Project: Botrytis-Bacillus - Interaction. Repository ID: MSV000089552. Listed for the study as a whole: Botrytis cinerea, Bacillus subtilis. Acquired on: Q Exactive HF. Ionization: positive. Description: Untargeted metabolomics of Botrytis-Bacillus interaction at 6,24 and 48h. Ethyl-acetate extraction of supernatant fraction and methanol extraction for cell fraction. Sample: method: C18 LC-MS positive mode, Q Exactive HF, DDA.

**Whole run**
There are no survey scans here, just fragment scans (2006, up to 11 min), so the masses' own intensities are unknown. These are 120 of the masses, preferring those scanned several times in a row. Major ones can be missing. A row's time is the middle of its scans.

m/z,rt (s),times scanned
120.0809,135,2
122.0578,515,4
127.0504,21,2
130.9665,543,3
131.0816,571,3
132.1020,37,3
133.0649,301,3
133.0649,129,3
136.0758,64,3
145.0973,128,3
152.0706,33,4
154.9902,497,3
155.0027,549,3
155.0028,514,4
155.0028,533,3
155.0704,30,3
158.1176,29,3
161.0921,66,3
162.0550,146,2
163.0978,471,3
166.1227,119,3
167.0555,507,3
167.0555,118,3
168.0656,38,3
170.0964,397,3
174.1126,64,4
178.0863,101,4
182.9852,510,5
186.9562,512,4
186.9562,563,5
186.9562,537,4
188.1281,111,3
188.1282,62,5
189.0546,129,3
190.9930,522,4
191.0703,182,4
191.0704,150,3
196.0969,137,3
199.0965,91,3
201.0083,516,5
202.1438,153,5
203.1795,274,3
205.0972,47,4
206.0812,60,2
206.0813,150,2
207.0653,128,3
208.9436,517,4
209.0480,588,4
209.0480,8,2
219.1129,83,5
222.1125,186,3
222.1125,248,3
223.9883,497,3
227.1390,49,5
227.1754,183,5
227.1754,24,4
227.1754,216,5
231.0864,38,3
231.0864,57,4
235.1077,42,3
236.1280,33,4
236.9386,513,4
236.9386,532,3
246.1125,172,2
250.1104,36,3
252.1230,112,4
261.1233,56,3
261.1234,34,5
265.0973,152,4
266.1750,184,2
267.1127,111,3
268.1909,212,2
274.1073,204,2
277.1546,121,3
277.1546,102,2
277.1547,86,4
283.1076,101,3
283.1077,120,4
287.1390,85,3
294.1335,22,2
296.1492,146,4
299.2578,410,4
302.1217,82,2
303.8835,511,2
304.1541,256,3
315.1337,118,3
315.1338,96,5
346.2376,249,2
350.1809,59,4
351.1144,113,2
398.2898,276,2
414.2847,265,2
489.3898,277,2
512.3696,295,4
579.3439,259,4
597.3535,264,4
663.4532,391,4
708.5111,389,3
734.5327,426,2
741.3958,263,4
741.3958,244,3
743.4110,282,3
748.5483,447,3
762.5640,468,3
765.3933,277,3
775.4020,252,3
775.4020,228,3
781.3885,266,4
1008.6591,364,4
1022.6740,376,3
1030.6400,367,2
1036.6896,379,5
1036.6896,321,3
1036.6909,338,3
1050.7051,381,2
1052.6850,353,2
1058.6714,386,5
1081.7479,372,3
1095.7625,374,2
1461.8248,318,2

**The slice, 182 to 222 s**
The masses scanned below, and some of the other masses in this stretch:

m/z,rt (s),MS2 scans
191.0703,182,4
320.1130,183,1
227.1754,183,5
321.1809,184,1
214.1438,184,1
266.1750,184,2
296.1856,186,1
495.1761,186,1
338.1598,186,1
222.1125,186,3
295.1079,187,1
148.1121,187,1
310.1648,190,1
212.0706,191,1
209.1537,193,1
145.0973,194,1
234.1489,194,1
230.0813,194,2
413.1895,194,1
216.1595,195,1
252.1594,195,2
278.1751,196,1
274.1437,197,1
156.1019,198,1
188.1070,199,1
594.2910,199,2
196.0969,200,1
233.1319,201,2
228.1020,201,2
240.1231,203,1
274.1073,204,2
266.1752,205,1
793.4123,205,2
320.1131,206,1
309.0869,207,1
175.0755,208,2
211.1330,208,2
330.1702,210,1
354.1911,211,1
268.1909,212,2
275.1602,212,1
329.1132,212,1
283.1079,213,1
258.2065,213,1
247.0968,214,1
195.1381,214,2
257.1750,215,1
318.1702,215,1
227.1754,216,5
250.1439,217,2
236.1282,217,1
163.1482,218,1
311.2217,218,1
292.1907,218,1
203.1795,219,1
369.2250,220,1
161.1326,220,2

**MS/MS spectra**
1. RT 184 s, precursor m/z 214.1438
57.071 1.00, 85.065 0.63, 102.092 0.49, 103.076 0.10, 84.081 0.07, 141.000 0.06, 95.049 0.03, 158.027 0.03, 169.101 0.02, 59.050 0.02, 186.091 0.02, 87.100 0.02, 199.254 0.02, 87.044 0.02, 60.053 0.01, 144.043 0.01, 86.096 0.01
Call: Composition C11H20NO3+; not identified further.
Assigned peaks:
103.076 C5H11O2+ loss of C6H9NO
85.065 C5H9O+ loss of C6H11NO2
57.071 C4H9+ loss of C7H11NO3

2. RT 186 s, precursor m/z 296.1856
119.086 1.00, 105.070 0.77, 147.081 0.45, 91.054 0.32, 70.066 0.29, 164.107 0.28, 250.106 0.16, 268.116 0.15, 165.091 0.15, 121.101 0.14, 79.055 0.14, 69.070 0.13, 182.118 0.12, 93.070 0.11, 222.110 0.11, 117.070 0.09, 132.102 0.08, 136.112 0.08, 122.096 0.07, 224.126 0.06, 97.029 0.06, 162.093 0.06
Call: Composition C16H26NO4+; not identified further.
Assigned peaks:
182.118 C10H16NO2+ loss of C6H10O2
165.091 C10H13O2+ loss of C6H13NO2
164.107 C10H14NO+ loss of C6H12O3
162.093 C10H12NO+ loss of C6H14O3
147.081 C10H11O+ loss of C6H15NO3
136.112 C9H14N+ loss of C7H12O4
132.102 C6H14NO2+ loss of C10H12O2
122.096 C8H12N+ loss of C8H14O4
121.101 C9H13+ loss of C7H13NO4
119.086 C9H11+ loss of C7H15NO4
117.070 C9H9+ loss of C7H17NO4
105.070 C8H9+ loss of C8H17NO4
97.029 C5H5O2+ loss of C11H21NO2
93.070 C7H9+
91.054 C7H7+
79.055 C6H7+
70.066 C4H8N+
69.070 C5H9+

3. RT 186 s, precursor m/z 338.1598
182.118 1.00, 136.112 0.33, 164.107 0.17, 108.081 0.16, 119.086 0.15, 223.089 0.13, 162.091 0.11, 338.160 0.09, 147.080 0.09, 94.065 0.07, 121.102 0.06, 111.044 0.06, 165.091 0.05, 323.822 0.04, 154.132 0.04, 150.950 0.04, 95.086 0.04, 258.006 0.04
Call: Composition C17H24NO6+; not identified further.
Assigned peaks:
338.160 precursor
182.118 C10H16NO2+ loss of C7H8O4
165.091 C10H13O2+ loss of C7H11NO4
164.107 C10H14NO+ loss of C7H10O5
162.091 C10H12NO+ loss of C7H12O5
147.080 C10H11O+ loss of C7H13NO5
136.112 C9H14N+
121.102 C9H13+
119.086 C9H11+
111.044 C6H7O2+
108.081 C7H10N+
95.086 C7H11+
94.065 C6H8N+

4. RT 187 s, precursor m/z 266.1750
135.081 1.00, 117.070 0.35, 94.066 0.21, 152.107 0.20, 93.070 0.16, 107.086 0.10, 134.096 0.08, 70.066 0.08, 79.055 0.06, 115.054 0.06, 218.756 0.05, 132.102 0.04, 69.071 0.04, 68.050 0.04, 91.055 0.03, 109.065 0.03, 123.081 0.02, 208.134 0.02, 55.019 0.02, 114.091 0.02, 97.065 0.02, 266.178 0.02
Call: Composition C15H24NO3+; not identified further.
Assigned peaks:
266.178 precursor
152.107 C9H14NO+ loss of C6H10O2
135.081 C9H11O+ loss of C6H13NO2
134.096 C9H12N+ loss of C6H12O3
132.102 C6H14NO2+ loss of C9H10O
117.070 C9H9+ loss of C6H15NO3
115.054 C9H7+
107.086 C8H11+ loss of C7H13NO3
94.066 C6H8N+ loss of C9H16O3
93.070 C7H9+ loss of C8H15NO3
79.055 C6H7+ loss of C9H17NO3
70.066 C4H8N+ loss of C11H16O3
69.071 C5H9+ loss of C10H15NO3
68.050 C4H6N+ loss of C11H18O3

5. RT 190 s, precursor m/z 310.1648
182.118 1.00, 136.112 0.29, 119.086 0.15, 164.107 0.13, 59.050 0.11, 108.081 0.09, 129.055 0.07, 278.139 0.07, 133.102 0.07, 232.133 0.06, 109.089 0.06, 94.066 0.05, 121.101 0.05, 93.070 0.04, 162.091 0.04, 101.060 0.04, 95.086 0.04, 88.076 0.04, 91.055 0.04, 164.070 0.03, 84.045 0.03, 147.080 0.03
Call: Composition C16H24NO5+; not identified further.
Assigned peaks:
278.139 C15H20NO4+ loss of CH4O
232.133 C14H18NO2+ loss of C2H6O3
182.118 C10H16NO2+ loss of C6H8O3
164.107 C10H14NO+ loss of C6H10O4
162.091 C10H12NO+ loss of C6H12O4
136.112 C9H14N+ loss of C7H10O5
133.102 C10H13+ loss of C6H11NO5
129.055 C6H9O3+ loss of C10H15NO2
121.101 C9H13+ loss of C7H11NO5
119.086 C9H11+ loss of C7H13NO5
108.081 C7H10N+
101.060 C5H9O2+
95.086 C7H11+
94.066 C6H8N+
93.070 C7H9+
59.050 C3H7O+

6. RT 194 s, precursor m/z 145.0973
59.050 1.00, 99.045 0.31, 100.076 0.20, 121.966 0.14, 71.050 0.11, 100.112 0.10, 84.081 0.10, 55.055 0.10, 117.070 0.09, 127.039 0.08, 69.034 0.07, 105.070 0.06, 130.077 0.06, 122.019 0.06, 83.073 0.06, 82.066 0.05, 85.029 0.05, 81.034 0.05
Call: Composition C6H13N2O2+; not identified further.
Assigned peaks:
100.076 C5H10NO+ loss of CH3NO
99.045 C5H7O2+ loss of CH6N2
85.029 C4H5O2+ loss of C2H8N2
84.081 C5H10N+ loss of CH3NO2
82.066 C5H8N+ loss of CH5NO2
81.034 C5H5O+
71.050 C4H7O+ loss of C2H6N2O
69.034 C4H5O+ loss of C2H8N2O
59.050 C3H7O+ loss of C3H6N2O
55.055 C4H7+ loss of C2H6N2O2

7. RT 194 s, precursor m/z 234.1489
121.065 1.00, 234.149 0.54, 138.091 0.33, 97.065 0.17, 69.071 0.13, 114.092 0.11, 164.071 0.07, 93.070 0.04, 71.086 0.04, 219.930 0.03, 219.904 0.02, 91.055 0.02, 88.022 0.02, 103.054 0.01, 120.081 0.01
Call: Composition C14H20NO2+; not identified further. Likely class: Phenols.
Assigned peaks:
234.149 precursor
164.071 C9H10NO2+ loss of C5H10
138.091 C8H12NO+ loss of C6H8O
121.065 C8H9O+ loss of C6H11NO
114.092 C6H12NO+ loss of C8H8O
97.065 C6H9O+ loss of C8H11NO
93.070 C7H9+ loss of C7H11NO2
69.071 C5H9+ loss of C9H11NO2

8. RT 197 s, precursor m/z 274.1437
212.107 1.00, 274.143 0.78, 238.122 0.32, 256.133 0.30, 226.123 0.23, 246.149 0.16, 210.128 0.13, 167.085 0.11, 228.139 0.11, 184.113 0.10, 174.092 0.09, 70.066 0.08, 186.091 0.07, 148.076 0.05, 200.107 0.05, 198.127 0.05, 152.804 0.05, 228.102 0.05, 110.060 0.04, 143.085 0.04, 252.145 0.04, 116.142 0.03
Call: Composition C16H20NO3+; not identified further.
Assigned peaks:
274.143 precursor
246.149 C15H20NO2+ loss of CO
238.122 C16H16NO+ loss of 2 H2O
228.139 C15H18NO+ loss of CH2O2
228.102 C14H14NO2+ loss of C2H6O
226.123 C15H16NO+ loss of CH4O2
212.107 C14H14NO+ loss of C2H6O2
210.128 C15H16N+ loss of CH2O2 + H2O
200.107 C13H14NO+ loss of C3H6O2
186.091 C12H12NO+ loss of C4H8O2
184.113 C13H14N+ loss of C3H6O3
174.092 C11H12NO+ loss of C5H8O2
167.085 C13H11+ loss of C3H9NO3
148.076 C9H10NO+ loss of C7H10O2
110.060 C6H8NO+ loss of C10H12O2
70.066 C4H8N+

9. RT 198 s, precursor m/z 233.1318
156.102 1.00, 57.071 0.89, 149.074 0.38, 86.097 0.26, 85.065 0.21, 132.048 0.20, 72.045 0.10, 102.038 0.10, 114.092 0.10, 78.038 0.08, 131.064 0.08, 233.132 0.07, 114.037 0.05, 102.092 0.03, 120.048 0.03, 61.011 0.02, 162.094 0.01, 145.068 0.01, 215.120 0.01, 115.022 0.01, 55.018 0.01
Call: Likely formula C10H20N2O2S ([M+H]+, ion C10H21N2O2S+). Likely class: Carboxylic acids and derivatives.
Assigned peaks:
233.132 precursor
156.102 C8H14NO2+ loss of C2H7NS
149.074 C5H13N2OS+ loss of C5H8O
132.048 C5H10NOS+ loss of C5H11NO
131.064 C5H11N2S+ loss of C5H10O2
114.092 C6H12NO+ loss of C4H9NOS
114.037 C5H8NS+ loss of C5H13NO2
102.038 C4H8NS+ loss of C6H13NO2
86.097 C5H12N+ loss of C5H9NO2S
85.065 C5H9O+ loss of C5H12N2OS
78.038 C2H8NS+ loss of C8H13NO2
72.045 C3H6NO+ loss of C7H15NOS
57.071 C4H9+ loss of C6H12N2O2S
Candidates for C10H20N2O2S [M+H]+, with the chance of each:
CCC(C)C(=O)NCCC(=O)NCCS (in silico): 0.15
not listed: 0.85

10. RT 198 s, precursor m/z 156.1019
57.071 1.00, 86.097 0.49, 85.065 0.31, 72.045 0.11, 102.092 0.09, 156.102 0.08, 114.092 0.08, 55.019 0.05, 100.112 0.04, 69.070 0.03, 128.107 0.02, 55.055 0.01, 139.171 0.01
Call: Composition C8H14NO2+; not identified further. Possibly formed in the source.
Assigned peaks:
156.102 precursor
114.092 C6H12NO+ loss of C2H2O
102.092 C5H12NO+ loss of C3H2O
100.112 C6H14N+ loss of C2O2
86.097 C5H12N+ loss of C3H2O2
85.065 C5H9O+ loss of C3H5NO
72.045 C3H6NO+ loss of C5H8O
57.071 C4H9+ loss of C4H5NO2
55.019 C3H3O+ loss of C5H11NO

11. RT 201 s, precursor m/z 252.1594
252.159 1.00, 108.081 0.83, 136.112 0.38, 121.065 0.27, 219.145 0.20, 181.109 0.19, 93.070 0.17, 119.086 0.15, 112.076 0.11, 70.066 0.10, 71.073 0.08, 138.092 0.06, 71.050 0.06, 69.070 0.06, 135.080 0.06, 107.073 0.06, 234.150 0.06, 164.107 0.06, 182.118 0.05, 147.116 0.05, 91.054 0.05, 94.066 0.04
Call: Composition C14H22NO3+; not identified further.
Assigned peaks:
252.159 precursor
234.150 C14H20NO2+ loss of H2O
182.118 C10H16NO2+ loss of C4H6O
181.109 C10H15NO2+•
164.107 C10H14NO+ loss of C4H8O2
147.116 C11H15+ loss of C3H7NO3
138.092 C8H12NO+ loss of C6H10O2
136.112 C9H14N+ loss of C5H8O3
135.080 C9H11O+ loss of C5H11NO2
121.065 C8H9O+ loss of C6H13NO2
119.086 C9H11+ loss of C5H11NO3
112.076 C6H10NO+ loss of C8H12O2
108.081 C7H10N+ loss of C7H12O3
94.066 C6H8N+ loss of C8H14O3
93.070 C7H9+ loss of C7H13NO3
91.054 C7H7+ loss of C7H15NO3
71.050 C4H7O+ loss of C10H15NO2
70.066 C4H8N+ loss of C10H14O3
69.070 C5H9+ loss of C9H13NO3

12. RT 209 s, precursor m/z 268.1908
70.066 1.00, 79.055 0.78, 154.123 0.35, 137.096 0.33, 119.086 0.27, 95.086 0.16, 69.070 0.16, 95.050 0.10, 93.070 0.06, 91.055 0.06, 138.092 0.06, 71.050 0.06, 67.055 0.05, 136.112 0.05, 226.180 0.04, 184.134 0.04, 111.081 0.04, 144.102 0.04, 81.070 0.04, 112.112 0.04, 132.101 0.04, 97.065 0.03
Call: Composition C15H26NO3+; not identified further.
Assigned peaks:
184.134 C10H18NO2+ loss of C5H8O
154.123 C9H16NO+ loss of C6H10O2
138.092 C8H12NO+ loss of C7H14O2
137.096 C9H13O+ loss of C6H13NO2
136.112 C9H14N+ loss of C6H12O3
119.086 C9H11+ loss of C6H15NO3
95.086 C7H11+ loss of C8H15NO3
95.050 C6H7O+ loss of C9H19NO2
93.070 C7H9+ loss of C8H17NO3
91.055 C7H7+ loss of C8H19NO3
79.055 C6H7+ loss of C9H19NO3
71.050 C4H7O+ loss of C11H19NO2
70.066 C4H8N+ loss of C11H18O3
69.070 C5H9+ loss of C10H17NO3
67.055 C5H7+

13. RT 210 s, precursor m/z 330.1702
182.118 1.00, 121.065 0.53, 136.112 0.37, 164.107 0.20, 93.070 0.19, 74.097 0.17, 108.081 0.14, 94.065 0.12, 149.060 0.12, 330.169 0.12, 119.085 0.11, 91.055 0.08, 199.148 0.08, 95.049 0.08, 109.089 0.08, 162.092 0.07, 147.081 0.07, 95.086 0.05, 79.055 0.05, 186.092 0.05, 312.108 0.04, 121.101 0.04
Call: Composition C19H24NO4+; not identified further.
Assigned peaks:
330.169 precursor
199.148 C15H19+ loss of C4H5NO4
186.092 C12H12NO+ loss of C7H12O3
182.118 C10H16NO2+ loss of C9H8O2
164.107 C10H14NO+ loss of C9H10O3
162.092 C10H12NO+ loss of C9H12O3
149.060 C9H9O2+ loss of C10H15NO2
147.081 C10H11O+ loss of C9H13NO3
136.112 C9H14N+ loss of C10H10O4
121.101 C9H13+
121.065 C8H9O+
119.085 C9H11+
108.081 C7H10N+
95.086 C7H11+
95.049 C6H7O+
94.065 C6H8N+
93.070 C7H9+
91.055 C7H7+
79.055 C6H7+
74.097 C4H12N+

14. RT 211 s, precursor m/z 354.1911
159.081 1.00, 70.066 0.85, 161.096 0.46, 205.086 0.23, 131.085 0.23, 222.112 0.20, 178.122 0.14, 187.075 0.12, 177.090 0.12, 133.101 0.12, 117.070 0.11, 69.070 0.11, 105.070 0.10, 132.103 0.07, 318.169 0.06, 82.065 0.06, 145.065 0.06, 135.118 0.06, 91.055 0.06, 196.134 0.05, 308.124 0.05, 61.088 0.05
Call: Likely formula C18H27NO6 ([M+H]+, ion C18H28NO6+).
Assigned peaks:
222.112 C12H16NO3+ loss of C6H12O3
205.086 C12H13O3+ loss of C6H15NO3
196.134 C11H18NO2+ loss of C7H10O4
178.122 C11H16NO+ loss of C7H12O5
161.096 C11H13O+ loss of C7H15NO5
159.081 C11H11O+ loss of C7H17NO5
145.065 C10H9O+
135.118 C10H15+
133.101 C10H13+
132.103 C6H14NO2+
131.085 C10H11+
117.070 C9H9+
105.070 C8H9+
91.055 C7H7+
82.065 C5H8N+
70.066 C4H8N+
69.070 C5H9+

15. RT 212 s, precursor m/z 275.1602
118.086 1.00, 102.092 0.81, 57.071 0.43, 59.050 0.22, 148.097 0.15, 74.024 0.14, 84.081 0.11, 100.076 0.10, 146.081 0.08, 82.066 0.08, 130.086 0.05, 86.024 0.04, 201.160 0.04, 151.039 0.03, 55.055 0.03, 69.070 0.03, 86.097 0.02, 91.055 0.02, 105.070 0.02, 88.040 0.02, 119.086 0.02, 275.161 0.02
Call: Composition C12H23N2O5+; not identified further. Likely class: Carboxylic acids and derivatives.
Assigned peaks:
275.161 precursor
148.097 C6H14NO3+ loss of C6H9NO2
146.081 C6H12NO3+ loss of C6H11NO2
130.086 C6H12NO2+ loss of C6H11NO3
118.086 C5H12NO2+ loss of C7H11NO3
102.092 C5H12NO+ loss of C7H11NO4
100.076 C5H10NO+ loss of C7H13NO4
84.081 C5H10N+ loss of C7H13NO5
82.066 C5H8N+ loss of C7H15NO5
74.024 C2H4NO2+
59.050 C3H7O+
57.071 C4H9+

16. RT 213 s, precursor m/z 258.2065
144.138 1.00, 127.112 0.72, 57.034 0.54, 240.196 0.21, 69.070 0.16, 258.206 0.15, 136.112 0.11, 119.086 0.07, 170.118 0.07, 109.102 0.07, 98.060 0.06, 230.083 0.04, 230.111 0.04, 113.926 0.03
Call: Likely formula C14H27NO3 ([M+H]+, ion C14H28NO3+).
Assigned peaks:
258.206 precursor
240.196 C14H26NO2+ loss of H2O
170.118 C9H16NO2+ loss of C5H12O
144.138 C8H18NO+ loss of C6H10O2
136.112 C9H14N+
127.112 C8H15O+ loss of C6H13NO2
119.086 C9H11+
109.102 C8H13+ loss of C6H15NO3
98.060 C5H8NO+ loss of C9H20O2
69.070 C5H9+ loss of C9H19NO3
57.034 C3H5O+

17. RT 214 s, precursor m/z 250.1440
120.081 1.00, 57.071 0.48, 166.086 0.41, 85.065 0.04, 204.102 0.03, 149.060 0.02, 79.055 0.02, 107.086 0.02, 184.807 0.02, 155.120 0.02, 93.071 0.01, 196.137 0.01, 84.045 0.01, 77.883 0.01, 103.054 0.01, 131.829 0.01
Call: Composition C14H20NO3+; not identified further. Likely class: Carboxylic acids and derivatives.
Assigned peaks:
166.086 C9H12NO2+ loss of C5H8O
120.081 C8H10N+ loss of C6H10O3
85.065 C5H9O+ loss of C9H11NO2
57.071 C4H9+ loss of C10H11NO3

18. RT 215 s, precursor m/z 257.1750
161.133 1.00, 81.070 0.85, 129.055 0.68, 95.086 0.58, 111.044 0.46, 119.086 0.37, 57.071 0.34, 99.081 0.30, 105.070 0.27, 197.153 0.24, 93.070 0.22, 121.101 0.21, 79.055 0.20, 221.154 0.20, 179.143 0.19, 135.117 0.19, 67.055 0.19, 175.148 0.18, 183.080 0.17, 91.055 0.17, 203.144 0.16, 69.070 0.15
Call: Composition C14H25O4+; not identified further.
Assigned peaks:
221.154 C14H21O2+ loss of 2 H2O
203.144 C14H19O+ loss of 3 H2O
197.153 C12H21O2+ loss of C2H4O2
179.143 C12H19O+ loss of C2H6O3
175.148 C13H19+
161.133 C12H17+
135.117 C10H15+ loss of C4H10O4
129.055 C6H9O3+ loss of C8H16O
121.101 C9H13+ loss of C5H12O4
119.086 C9H11+
111.044 C6H7O2+ loss of C8H18O2
105.070 C8H9+
99.081 C6H11O+ loss of C8H14O3
95.086 C7H11+ loss of C7H14O4
93.070 C7H9+ loss of C7H16O4
91.055 C7H7+
81.070 C6H9+ loss of C8H16O4
79.055 C6H7+ loss of C8H18O4
69.070 C5H9+ loss of C9H16O4
67.055 C5H7+ loss of C9H18O4
57.071 C4H9+

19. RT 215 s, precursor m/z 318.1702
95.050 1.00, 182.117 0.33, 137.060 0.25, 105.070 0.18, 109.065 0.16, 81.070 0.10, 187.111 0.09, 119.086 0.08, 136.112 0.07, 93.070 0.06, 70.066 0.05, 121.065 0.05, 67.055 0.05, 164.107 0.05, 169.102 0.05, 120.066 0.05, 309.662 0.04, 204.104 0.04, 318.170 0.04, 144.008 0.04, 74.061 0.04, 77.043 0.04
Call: Composition C18H24NO4+; not identified further.
Assigned peaks:
318.170 precursor
187.111 C13H15O+ loss of C5H9NO3
182.117 C10H16NO2+ loss of C8H8O2
169.102 C13H13+ loss of C5H11NO4
164.107 C10H14NO+ loss of C8H10O3
137.060 C8H9O2+ loss of C10H15NO2
136.112 C9H14N+ loss of C9H10O4
121.065 C8H9O+ loss of C10H15NO3
120.066 C4H10NO3+ loss of C14H14O
119.086 C9H11+ loss of C9H13NO4
109.065 C7H9O+
105.070 C8H9+
95.050 C6H7O+
93.070 C7H9+
81.070 C6H9+
70.066 C4H8N+
67.055 C5H7+

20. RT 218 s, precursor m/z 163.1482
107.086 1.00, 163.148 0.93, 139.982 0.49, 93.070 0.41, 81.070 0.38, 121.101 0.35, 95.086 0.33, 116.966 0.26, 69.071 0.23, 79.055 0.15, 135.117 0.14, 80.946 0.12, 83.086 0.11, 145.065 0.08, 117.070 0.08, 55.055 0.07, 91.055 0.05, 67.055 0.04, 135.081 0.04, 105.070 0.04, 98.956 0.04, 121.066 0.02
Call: Composition C12H19+; not identified further.
Assigned peaks:
163.148 precursor
135.117 C10H15+ loss of C2H4
121.101 C9H13+ loss of C3H6
107.086 C8H11+ loss of C4H8
95.086 C7H11+ loss of C5H8
93.070 C7H9+ loss of C5H10
91.055 C7H7+ loss of C5H12
83.086 C6H11+ loss of C6H8
81.070 C6H9+ loss of C6H10
79.055 C6H7+ loss of C6H12
69.071 C5H9+ loss of C7H10
67.055 C5H7+ loss of C7H12
55.055 C4H7+ loss of C8H12

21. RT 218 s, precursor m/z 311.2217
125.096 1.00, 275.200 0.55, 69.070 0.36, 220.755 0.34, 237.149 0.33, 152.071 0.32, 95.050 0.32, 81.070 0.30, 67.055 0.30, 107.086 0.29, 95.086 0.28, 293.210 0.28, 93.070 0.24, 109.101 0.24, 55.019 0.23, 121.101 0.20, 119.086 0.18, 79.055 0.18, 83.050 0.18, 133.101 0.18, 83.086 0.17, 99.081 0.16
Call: Composition C18H31O4+; not identified further. Likely class: Fatty Acyls.
Assigned peaks:
275.200 C18H27O2+ loss of 2 H2O
237.149 C14H21O3+ loss of C4H10O
133.101 C10H13+ loss of C8H18O4
125.096 C8H13O+ loss of C10H18O3
121.101 C9H13+ loss of C9H18O4
119.086 C9H11+ loss of C9H20O4
109.101 C8H13+
107.086 C8H11+
99.081 C6H11O+
95.086 C7H11+
95.050 C6H7O+
93.070 C7H9+
83.086 C6H11+
83.050 C5H7O+
81.070 C6H9+
79.055 C6H7+
69.070 C5H9+
67.055 C5H7+
55.019 C3H3O+

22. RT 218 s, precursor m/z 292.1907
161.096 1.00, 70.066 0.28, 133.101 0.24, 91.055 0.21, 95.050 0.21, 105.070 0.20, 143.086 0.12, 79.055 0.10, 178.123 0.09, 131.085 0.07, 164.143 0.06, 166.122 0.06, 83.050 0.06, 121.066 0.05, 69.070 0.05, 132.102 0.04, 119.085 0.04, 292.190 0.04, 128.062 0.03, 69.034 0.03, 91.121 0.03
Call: Likely formula C17H25NO3 ([M+H]+, ion C17H26NO3+).
Assigned peaks:
292.190 precursor
178.123 C11H16NO+ loss of C6H10O2
166.122 C10H16NO+ loss of C7H10O2
164.143 C11H18N+ loss of C6H8O3
161.096 C11H13O+ loss of C6H13NO2
143.086 C11H11+ loss of C6H15NO3
133.101 C10H13+ loss of C7H13NO3
132.102 C6H14NO2+ loss of C11H12O
131.085 C10H11+ loss of C7H15NO3
121.066 C8H9O+ loss of C9H17NO2
119.085 C9H11+ loss of C8H15NO3
105.070 C8H9+ loss of C9H17NO3
95.050 C6H7O+ loss of C11H19NO2
91.055 C7H7+
83.050 C5H7O+
79.055 C6H7+
70.066 C4H8N+
69.070 C5H9+

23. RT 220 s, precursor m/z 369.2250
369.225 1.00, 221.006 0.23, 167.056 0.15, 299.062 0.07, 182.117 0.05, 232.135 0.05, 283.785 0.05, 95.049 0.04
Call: Ion formula probably C18H34NaO6+. This ion alone may not settle the call.

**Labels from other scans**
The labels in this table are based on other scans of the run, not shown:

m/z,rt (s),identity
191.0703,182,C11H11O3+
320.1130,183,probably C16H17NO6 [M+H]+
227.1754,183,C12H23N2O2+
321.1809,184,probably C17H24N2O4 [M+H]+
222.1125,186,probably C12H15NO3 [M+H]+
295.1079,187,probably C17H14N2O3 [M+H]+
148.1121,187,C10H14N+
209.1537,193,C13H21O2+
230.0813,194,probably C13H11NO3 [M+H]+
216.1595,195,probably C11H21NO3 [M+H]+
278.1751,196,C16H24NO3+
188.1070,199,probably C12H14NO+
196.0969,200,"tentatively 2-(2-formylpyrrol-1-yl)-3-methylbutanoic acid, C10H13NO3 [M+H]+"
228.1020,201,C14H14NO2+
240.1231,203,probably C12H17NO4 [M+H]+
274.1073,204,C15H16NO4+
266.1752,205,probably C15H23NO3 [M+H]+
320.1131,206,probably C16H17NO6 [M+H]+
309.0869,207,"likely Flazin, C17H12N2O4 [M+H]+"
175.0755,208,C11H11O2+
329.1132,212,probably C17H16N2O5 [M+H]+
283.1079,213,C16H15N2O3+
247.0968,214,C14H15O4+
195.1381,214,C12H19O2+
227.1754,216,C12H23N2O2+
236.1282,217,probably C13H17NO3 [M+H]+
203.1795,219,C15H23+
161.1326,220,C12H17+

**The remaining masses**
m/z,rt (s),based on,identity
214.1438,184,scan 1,C11H20NO3+
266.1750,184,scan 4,C15H24NO3+
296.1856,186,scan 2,C16H26NO4+
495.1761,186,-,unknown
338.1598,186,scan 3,C17H24NO6+
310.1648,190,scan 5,C16H24NO5+
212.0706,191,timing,probably [M+H-H2O]+ of the molecule that gives 230.0813 (C13H11NO3)
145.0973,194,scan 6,C6H13N2O2+
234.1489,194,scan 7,C14H20NO2+
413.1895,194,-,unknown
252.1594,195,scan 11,C14H22NO3+
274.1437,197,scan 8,C16H20NO3+
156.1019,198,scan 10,C8H14NO2+
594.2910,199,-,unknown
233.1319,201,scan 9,probably C10H20N2O2S [M+H]+
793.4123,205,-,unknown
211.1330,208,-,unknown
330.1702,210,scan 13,C19H24NO4+
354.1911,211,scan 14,probably C18H27NO6 [M+H]+
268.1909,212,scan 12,C15H26NO3+
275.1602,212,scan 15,C12H23N2O5+
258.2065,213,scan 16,probably C14H27NO3 [M+H]+
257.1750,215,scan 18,C14H25O4+
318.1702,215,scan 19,C18H24NO4+
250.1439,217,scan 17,C14H20NO3+
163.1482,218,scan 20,C12H19+
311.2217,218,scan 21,C18H31O4+
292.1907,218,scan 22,probably C17H25NO3 [M+H]+
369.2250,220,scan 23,tentatively C18H34NaO6+

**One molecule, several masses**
- At 194 s, 2 masses probably come from one molecule, C13H11NO3: 230.0813 [M+H]+ and 212.0706 [M+H-H2O]+.